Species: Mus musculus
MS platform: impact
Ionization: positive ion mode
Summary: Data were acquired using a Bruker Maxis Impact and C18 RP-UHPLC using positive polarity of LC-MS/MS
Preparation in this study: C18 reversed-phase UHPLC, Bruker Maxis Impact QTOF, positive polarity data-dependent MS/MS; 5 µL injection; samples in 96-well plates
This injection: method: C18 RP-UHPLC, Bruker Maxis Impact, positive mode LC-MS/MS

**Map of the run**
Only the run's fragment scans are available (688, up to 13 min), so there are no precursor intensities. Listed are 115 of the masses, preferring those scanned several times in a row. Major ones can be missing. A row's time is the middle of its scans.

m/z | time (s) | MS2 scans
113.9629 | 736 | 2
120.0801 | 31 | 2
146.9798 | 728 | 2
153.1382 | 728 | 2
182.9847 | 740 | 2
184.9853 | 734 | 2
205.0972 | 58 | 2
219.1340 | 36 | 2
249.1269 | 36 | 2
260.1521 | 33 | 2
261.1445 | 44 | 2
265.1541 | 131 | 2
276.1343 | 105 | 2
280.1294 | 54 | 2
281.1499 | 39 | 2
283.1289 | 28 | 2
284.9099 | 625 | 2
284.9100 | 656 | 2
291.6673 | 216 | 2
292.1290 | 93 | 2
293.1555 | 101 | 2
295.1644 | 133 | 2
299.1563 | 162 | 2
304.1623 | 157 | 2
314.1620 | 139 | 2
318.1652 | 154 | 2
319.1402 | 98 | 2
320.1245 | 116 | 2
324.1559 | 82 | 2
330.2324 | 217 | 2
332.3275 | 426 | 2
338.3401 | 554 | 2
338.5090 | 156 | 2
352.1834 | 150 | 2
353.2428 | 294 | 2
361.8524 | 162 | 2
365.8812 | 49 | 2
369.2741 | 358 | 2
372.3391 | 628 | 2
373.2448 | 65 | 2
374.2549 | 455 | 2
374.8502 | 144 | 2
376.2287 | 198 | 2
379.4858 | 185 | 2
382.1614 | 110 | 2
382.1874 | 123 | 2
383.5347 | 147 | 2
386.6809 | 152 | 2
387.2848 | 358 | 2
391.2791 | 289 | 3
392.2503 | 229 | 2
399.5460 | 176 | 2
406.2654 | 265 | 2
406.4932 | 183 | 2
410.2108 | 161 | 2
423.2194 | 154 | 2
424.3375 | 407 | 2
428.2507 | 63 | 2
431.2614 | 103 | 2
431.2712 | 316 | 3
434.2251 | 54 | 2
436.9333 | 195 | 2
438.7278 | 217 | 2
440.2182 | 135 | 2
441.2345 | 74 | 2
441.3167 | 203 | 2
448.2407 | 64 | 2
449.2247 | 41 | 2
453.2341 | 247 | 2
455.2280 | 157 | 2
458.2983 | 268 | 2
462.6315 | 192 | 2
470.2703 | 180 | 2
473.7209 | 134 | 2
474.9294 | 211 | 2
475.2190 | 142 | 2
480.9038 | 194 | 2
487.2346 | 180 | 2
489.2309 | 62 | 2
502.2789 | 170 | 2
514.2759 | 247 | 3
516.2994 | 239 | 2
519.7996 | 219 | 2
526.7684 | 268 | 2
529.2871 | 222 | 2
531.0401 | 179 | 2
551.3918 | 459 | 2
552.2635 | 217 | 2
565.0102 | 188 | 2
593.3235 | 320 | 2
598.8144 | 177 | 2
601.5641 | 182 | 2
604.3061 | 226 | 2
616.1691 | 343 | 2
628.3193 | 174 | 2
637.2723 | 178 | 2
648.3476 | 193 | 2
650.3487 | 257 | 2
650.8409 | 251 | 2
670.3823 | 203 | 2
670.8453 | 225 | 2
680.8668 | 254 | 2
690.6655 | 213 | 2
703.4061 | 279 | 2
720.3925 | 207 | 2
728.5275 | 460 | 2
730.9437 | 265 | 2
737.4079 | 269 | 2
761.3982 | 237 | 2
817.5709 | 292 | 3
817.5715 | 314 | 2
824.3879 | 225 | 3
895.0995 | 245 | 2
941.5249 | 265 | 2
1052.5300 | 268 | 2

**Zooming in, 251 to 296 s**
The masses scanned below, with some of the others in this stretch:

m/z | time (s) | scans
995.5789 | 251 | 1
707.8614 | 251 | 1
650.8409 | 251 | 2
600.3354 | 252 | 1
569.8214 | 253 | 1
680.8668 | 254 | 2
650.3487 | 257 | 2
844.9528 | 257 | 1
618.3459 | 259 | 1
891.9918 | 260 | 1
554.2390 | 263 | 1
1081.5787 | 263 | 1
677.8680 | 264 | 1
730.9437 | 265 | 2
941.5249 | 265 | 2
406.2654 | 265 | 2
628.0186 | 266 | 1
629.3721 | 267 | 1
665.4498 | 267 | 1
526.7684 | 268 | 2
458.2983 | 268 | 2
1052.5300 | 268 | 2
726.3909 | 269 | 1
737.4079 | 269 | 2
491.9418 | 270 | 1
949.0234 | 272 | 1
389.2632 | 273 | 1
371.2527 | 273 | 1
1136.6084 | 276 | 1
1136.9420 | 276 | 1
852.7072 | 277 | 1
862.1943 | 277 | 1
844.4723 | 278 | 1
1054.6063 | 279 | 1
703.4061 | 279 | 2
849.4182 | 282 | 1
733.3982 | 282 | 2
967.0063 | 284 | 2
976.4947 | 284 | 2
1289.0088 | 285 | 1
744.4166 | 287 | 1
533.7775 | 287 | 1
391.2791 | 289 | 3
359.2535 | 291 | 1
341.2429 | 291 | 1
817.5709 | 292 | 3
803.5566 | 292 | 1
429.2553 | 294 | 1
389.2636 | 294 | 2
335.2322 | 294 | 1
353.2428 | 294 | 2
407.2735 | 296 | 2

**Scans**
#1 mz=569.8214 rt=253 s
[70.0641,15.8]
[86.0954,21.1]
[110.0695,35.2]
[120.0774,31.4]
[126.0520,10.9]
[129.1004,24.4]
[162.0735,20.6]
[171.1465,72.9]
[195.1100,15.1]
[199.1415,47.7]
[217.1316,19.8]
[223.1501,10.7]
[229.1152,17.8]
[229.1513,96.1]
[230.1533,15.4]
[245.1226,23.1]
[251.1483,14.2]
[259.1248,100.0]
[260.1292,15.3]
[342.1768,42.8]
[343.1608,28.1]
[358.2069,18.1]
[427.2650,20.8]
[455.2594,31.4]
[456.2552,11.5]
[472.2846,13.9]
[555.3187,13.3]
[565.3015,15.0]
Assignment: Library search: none. Formula: undetermined. Small ions: 86.0954 C5H12N+, 70.0641 C4H8N+. Commonly read as 86.0954 (leucine or isoleucine immonium), 70.0641 (proline immonium), though other structures fit.

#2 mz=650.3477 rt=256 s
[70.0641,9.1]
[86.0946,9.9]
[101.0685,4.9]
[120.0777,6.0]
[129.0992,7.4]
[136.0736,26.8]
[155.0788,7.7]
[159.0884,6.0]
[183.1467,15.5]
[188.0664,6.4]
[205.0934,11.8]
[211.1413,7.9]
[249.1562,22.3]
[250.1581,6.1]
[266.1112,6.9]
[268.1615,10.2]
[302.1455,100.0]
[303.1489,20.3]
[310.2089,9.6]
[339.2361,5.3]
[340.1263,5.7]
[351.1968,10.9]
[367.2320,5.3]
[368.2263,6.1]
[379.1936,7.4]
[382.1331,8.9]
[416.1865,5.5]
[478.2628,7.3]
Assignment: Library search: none. Formula: undetermined. Small ions: 86.0946 C5H12N+, 70.0641 C4H8N+.

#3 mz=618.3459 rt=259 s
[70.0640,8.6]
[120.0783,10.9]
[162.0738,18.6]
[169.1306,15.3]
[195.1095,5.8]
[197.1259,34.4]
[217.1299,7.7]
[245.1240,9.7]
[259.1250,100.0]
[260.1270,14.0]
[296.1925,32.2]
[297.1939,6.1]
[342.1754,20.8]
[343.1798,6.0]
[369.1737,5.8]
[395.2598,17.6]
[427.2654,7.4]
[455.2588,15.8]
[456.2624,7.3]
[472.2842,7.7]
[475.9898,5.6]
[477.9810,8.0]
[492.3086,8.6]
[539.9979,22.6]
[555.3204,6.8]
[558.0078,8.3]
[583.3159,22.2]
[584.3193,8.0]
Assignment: Ion formula probably C26H48N7O10+. The call may need more than this one scan. Confidence 0.56.
Fragment ions: 70.0640 = C4H8N+; 245.1240 = C9H17N4O4+; 259.1250 = C6H19N4O7+; 296.1925 = C10H26N5O5+; 492.3086 = C20H42N7O7+ (loss of C6H6O3)

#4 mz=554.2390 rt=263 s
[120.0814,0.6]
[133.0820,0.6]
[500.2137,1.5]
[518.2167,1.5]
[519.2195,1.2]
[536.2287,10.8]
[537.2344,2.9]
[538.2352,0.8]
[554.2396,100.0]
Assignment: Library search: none. Formula: undetermined. Losses from the precursor: H2O to 536.2287, 2 H2O to 518.2167.

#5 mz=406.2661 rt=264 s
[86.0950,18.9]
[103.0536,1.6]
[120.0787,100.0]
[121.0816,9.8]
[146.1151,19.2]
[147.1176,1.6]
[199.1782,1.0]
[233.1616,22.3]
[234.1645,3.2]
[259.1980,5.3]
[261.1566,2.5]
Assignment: C22H36N3O4+; most likely C22H35N3O4 as [M+H]+. No structure assigned. This scan alone may not settle the call. Confidence 0.78.
Fragment ions: 86.0950 = C5H12N+; 259.1980 = C13H27N2O3+ (loss of C9H9NO)

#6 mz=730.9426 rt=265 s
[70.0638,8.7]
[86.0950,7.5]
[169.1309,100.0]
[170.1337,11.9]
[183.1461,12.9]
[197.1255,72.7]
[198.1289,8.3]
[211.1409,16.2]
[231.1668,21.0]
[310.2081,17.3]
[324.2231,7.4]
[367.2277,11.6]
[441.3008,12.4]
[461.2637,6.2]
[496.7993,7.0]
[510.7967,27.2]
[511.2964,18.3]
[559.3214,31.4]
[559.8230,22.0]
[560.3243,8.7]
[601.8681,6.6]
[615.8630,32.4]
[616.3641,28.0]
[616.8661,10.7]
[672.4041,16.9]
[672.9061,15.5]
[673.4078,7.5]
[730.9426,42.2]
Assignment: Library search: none. Formula: undetermined. Small ions: 86.0950 C5H12N+, 70.0638 C4H8N+.

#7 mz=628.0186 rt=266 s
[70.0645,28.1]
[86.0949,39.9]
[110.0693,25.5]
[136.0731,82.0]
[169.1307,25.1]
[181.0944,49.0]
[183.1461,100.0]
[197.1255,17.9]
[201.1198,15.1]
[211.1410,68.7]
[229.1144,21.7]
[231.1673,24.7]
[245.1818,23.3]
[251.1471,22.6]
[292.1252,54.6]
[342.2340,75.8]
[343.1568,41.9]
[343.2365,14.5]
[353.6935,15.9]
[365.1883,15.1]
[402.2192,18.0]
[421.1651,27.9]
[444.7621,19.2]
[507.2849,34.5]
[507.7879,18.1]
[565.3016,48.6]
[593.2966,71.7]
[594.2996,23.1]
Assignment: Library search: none. Formula: undetermined. Small ions: 86.0949 C5H12N+, 70.0645 C4H8N+. Commonly read as 86.0949 (leucine or isoleucine immonium), 70.0645 (proline immonium), though other structures fit.

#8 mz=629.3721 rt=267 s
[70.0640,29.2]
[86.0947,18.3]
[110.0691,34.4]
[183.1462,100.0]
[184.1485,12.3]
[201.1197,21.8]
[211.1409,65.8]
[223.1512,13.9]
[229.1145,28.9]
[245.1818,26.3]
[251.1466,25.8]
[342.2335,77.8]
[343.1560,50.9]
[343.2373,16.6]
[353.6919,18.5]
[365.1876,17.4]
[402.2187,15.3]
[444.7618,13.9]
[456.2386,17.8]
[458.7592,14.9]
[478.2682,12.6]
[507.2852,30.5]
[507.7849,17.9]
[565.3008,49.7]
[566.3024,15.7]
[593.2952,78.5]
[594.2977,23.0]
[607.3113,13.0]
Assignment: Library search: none. Formula: undetermined. Small ions: 86.0947 C5H12N+, 70.0640 C4H8N+. Commonly read as 86.0947 (leucine or isoleucine immonium), 70.0640 (proline immonium), though other structures fit.

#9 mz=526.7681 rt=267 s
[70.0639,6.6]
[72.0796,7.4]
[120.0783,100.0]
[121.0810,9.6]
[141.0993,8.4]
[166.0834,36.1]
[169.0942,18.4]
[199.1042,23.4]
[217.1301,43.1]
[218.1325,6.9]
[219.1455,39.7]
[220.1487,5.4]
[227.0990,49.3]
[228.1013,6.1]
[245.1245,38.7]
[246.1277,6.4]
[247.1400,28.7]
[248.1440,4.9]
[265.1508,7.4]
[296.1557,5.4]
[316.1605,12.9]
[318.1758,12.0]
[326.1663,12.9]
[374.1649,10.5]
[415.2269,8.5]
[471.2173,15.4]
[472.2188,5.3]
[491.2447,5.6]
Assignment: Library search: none. Formula: undetermined. Small ions: 72.0796 C4H10N+, 70.0639 C4H8N+.

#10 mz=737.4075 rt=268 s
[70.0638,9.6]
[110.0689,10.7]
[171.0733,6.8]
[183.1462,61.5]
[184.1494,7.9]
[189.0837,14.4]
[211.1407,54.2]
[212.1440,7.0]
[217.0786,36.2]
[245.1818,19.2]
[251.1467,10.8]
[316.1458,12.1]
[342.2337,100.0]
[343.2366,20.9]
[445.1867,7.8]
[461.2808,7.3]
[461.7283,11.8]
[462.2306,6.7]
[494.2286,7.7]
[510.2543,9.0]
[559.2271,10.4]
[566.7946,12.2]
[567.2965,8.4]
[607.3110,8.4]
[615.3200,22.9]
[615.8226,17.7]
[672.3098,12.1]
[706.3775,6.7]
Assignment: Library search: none. Formula: undetermined. Small ions: 70.0638 C4H8N+.

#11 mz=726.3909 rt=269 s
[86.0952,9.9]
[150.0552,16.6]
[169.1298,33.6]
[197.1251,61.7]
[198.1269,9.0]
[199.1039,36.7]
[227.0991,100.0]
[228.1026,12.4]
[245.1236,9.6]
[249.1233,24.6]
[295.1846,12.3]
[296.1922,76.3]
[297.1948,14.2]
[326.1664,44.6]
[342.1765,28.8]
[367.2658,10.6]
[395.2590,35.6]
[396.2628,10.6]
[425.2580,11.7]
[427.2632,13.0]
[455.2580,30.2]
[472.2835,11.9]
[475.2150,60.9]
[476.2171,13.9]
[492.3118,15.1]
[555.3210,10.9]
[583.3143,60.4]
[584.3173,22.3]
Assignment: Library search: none. Formula: undetermined. Small ions: 86.0952 C5H12N+.

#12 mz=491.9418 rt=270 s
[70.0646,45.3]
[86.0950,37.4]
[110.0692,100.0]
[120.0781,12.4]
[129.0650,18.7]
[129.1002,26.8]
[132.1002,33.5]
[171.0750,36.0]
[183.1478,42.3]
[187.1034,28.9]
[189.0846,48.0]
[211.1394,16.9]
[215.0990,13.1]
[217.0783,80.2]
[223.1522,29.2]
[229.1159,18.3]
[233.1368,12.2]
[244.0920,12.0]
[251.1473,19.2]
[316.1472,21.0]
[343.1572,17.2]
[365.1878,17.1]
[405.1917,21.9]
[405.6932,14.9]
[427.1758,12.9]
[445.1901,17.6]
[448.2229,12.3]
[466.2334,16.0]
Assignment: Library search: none. Formula: undetermined. Small ions: 86.0950 C5H12N+, 70.0646 C4H8N+. Commonly read as 86.0950 (leucine or isoleucine immonium), 70.0646 (proline immonium), though other structures fit.

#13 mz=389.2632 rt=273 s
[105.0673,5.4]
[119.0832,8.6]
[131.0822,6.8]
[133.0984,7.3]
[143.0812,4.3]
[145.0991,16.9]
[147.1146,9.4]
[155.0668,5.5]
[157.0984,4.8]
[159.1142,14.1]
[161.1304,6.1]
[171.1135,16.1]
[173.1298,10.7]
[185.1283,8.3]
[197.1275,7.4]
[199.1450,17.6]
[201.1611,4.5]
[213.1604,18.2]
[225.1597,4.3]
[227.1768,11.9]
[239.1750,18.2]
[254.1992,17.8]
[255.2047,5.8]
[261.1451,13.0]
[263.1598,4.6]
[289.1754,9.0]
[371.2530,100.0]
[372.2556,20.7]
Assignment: Level 4: C22H38O4 | [M+Na]+.
Fragment ions: 155.0668 = C6H12NaO3+; 261.1451 = C14H22NaO3+ (loss of C8H16O); 263.1598 = C14H24NaO3+ (loss of C8H14O); 289.1754 = C16H26NaO3+ (loss of C6H12O); 371.2530 = C22H36NaO3+ (loss of H2O)

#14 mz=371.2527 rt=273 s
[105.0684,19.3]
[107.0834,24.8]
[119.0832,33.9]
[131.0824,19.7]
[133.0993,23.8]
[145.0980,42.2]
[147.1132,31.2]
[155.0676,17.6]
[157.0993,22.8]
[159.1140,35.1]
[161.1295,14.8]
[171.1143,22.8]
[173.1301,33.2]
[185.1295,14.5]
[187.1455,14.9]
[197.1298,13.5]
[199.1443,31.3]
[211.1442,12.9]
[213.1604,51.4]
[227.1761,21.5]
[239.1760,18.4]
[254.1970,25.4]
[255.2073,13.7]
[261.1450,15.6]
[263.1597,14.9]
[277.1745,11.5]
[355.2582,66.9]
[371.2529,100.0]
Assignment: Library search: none. Tentative formulas, best first: C19H35N2O5+ 0.23.

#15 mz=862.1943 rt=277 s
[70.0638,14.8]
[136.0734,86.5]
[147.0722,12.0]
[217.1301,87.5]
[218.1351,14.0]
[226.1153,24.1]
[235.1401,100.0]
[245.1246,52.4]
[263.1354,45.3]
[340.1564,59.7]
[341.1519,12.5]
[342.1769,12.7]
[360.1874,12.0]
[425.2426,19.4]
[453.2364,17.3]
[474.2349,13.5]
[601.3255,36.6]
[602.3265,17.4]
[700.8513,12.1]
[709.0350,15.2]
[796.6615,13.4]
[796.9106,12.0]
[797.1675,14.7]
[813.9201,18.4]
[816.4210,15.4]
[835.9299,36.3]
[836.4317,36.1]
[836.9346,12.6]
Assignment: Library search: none. Formula: undetermined. Small ions: 70.0638 C4H8N+.

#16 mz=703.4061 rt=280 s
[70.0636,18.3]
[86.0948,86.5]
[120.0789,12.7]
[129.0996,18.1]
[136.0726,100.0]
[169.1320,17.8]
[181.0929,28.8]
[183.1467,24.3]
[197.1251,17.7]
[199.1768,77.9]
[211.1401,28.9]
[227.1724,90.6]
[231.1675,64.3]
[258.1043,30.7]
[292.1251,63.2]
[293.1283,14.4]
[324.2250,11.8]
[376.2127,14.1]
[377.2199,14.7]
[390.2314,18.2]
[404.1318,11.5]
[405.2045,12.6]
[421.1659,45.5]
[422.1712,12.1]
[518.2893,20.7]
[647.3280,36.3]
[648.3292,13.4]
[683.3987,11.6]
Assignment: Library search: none. Formula: undetermined. Losses from the precursor: HF to 683.3987. Small ions: 86.0948 C5H12N+, 70.0636 C4H8N+. Commonly read as 86.0948 (leucine or isoleucine immonium), 70.0636 (proline immonium), though other structures fit.

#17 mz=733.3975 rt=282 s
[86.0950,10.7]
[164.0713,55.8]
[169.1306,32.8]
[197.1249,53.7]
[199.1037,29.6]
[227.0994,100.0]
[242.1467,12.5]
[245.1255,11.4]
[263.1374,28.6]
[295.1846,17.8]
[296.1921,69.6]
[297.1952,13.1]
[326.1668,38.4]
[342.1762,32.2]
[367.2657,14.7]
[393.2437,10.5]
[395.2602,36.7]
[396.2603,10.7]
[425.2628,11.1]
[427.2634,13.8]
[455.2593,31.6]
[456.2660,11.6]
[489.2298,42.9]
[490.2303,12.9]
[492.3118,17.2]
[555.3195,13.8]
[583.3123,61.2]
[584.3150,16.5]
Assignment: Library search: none. Formula: undetermined. Small ions: 86.0950 C5H12N+.

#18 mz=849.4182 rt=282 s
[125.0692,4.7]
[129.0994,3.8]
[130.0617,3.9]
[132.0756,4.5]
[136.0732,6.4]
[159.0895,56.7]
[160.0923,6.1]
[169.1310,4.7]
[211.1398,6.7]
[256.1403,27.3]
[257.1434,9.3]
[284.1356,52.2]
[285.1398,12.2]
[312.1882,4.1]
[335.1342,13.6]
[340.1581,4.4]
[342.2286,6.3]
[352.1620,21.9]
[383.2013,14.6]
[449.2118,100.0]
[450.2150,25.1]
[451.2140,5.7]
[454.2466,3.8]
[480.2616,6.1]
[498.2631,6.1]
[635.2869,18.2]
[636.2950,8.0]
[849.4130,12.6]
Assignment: Ion formula probably C47H57N6O9+. Confidence 0.52.
Fragment ions: 132.0756 = C4H10N3O2+; 159.0895 = C10H11N2+; 211.1398 = C6H19N4O4+; 635.2869 = C37H39N4O6+; 849.4130 = C47H57N6O9+ precursor

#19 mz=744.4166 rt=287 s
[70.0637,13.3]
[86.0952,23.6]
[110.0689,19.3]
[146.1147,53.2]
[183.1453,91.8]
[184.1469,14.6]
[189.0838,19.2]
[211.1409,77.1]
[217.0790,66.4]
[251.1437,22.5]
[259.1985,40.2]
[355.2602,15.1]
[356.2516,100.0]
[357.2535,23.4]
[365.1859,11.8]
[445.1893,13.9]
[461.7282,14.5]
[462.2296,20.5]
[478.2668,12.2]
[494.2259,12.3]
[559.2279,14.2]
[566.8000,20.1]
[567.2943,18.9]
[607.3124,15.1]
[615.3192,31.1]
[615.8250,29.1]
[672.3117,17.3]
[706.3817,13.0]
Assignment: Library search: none. Formula: undetermined. Small ions: 86.0952 C5H12N+, 70.0637 C4H8N+. Commonly read as 86.0952 (leucine or isoleucine immonium), though other structures fit.

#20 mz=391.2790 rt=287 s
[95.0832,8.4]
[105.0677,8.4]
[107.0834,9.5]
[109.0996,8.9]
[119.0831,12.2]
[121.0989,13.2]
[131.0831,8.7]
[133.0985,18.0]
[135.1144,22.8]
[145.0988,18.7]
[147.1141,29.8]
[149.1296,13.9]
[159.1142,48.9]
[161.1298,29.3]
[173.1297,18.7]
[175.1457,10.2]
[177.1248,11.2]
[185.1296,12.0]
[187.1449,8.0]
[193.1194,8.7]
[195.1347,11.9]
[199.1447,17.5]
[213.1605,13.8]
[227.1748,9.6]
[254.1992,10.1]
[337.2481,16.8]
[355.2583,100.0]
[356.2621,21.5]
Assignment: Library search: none. Formula: undetermined. Losses from the precursor: 2 H2O to 355.2583, 3 H2O to 337.2481.

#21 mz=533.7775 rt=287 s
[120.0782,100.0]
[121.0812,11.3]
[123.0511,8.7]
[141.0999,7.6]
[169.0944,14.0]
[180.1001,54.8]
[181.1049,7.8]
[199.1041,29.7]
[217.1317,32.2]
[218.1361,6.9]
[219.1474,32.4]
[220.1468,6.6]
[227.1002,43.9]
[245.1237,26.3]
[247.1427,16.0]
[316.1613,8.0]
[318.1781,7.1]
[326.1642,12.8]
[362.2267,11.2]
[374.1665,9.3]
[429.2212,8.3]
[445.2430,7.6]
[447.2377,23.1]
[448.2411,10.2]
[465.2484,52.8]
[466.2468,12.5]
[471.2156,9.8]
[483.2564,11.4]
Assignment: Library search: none. Formula: undetermined.

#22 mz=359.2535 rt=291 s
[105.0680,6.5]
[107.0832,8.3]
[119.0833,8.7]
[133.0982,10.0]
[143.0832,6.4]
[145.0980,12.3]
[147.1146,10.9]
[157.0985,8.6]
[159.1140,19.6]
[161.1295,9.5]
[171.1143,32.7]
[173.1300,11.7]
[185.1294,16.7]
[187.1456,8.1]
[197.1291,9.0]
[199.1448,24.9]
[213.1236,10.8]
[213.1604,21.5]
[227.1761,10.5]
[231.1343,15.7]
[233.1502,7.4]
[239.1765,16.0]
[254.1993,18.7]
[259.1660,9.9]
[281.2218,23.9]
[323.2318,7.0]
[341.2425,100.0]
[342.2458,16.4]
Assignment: Ion formula probably C18H35N2O5+. The call may need more than this one scan. Confidence 0.50.
Fragment ions: 105.0680 = C8H9+; 145.0980 = C6H13N2O2+; 147.1146 = C11H15+; 173.1300 = C13H17+; 185.1294 = C9H17N2O2+ (loss of C9H18O3); 187.1456 = C14H19+; 197.1291 = C10H17N2O2+ (loss of C8H18O3); 199.1448 = C10H19N2O2+ (loss of C8H16O3); 213.1236 = C10H17N2O3+ (loss of C8H18O2); 213.1604 = C11H21N2O2+ (loss of C7H14O3); 227.1761 = C12H23N2O2+ (loss of C6H12O3); 231.1343 = C10H19N2O4+ (loss of C8H16O); 233.1502 = C10H21N2O4+ (loss of C8H14O); 239.1765 = C13H23N2O2+ (loss of C5H12O3); 281.2218 = C16H29N2O2+ (loss of C2H6O3); 323.2318 = C18H31N2O3+ (loss of 2 H2O); 341.2425 = C18H33N2O4+ (loss of H2O)

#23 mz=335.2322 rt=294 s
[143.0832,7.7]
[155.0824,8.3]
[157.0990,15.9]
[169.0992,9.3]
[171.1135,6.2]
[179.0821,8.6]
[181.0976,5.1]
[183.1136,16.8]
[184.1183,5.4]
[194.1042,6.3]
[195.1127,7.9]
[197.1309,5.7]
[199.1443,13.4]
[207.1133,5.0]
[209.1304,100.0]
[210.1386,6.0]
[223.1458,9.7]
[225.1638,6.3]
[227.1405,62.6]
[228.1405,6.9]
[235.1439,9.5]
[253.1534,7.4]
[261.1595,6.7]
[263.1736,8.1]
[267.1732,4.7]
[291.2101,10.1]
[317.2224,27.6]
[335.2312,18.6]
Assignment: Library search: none. Tentative formulas, best first: C19H31N2O3+ 0.85; C17H36O4P+ 0.10. The first would be C19H30N2O3 as [M+H]+. Assuming C19H31N2O3+: assigned ions: 317.2224 C19H29N2O2+, 263.1736 C15H23N2O2+, 261.1595 C15H21N2O2+, 253.1534 C13H21N2O3+, 235.1439 C13H19N2O2+, 227.1405 C16H19O+, 225.1638 C17H21+, 223.1458 C17H19+, 209.1304 C16H17+, 207.1133 C11H15N2O2+, 199.1443 C10H19N2O2+, 195.1127 C10H15N2O2+, 183.1136 C9H15N2O2+, 181.0976 C9H13N2O2+, 179.0821 C9H11N2O2+, 171.1135 C8H15N2O2+, 169.0992 C13H13+, 157.0990 C12H13+, 155.0824 C7H11N2O2+. Losses from the precursor: H2O to 317.2224.

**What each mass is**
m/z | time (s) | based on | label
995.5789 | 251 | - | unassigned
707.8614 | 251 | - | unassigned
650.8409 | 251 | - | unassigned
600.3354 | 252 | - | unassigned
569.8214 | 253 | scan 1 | unassigned
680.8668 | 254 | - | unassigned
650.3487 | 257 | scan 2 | unassigned
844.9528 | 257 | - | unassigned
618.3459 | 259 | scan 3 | tentatively C26H48N7O10+
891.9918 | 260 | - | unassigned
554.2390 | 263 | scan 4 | unassigned
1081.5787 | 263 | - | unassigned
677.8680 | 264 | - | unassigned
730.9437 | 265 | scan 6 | unassigned
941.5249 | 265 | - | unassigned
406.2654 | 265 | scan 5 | probably C22H35N3O4 [M+H]+
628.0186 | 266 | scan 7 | unassigned
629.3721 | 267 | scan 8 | unassigned
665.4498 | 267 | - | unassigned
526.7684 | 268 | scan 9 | unassigned
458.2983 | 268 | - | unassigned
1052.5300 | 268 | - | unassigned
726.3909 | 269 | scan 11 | unassigned
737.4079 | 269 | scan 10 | unassigned
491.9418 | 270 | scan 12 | unassigned
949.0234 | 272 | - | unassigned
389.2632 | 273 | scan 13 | probably C22H38O4 [M+Na]+
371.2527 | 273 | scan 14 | unassigned
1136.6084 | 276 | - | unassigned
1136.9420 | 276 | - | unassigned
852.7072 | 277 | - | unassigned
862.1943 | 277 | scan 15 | unassigned
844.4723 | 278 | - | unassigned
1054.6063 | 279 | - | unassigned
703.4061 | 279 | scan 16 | unassigned
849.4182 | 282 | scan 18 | tentatively C47H57N6O9+
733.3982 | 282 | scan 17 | unassigned
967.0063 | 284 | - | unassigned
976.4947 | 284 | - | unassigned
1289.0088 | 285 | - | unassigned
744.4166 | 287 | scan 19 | unassigned
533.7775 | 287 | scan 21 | unassigned
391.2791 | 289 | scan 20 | unassigned
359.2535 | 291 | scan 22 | tentatively C18H35N2O5+
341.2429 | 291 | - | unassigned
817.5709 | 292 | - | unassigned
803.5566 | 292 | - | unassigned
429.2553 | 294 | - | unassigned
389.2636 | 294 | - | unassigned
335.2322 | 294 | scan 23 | unassigned
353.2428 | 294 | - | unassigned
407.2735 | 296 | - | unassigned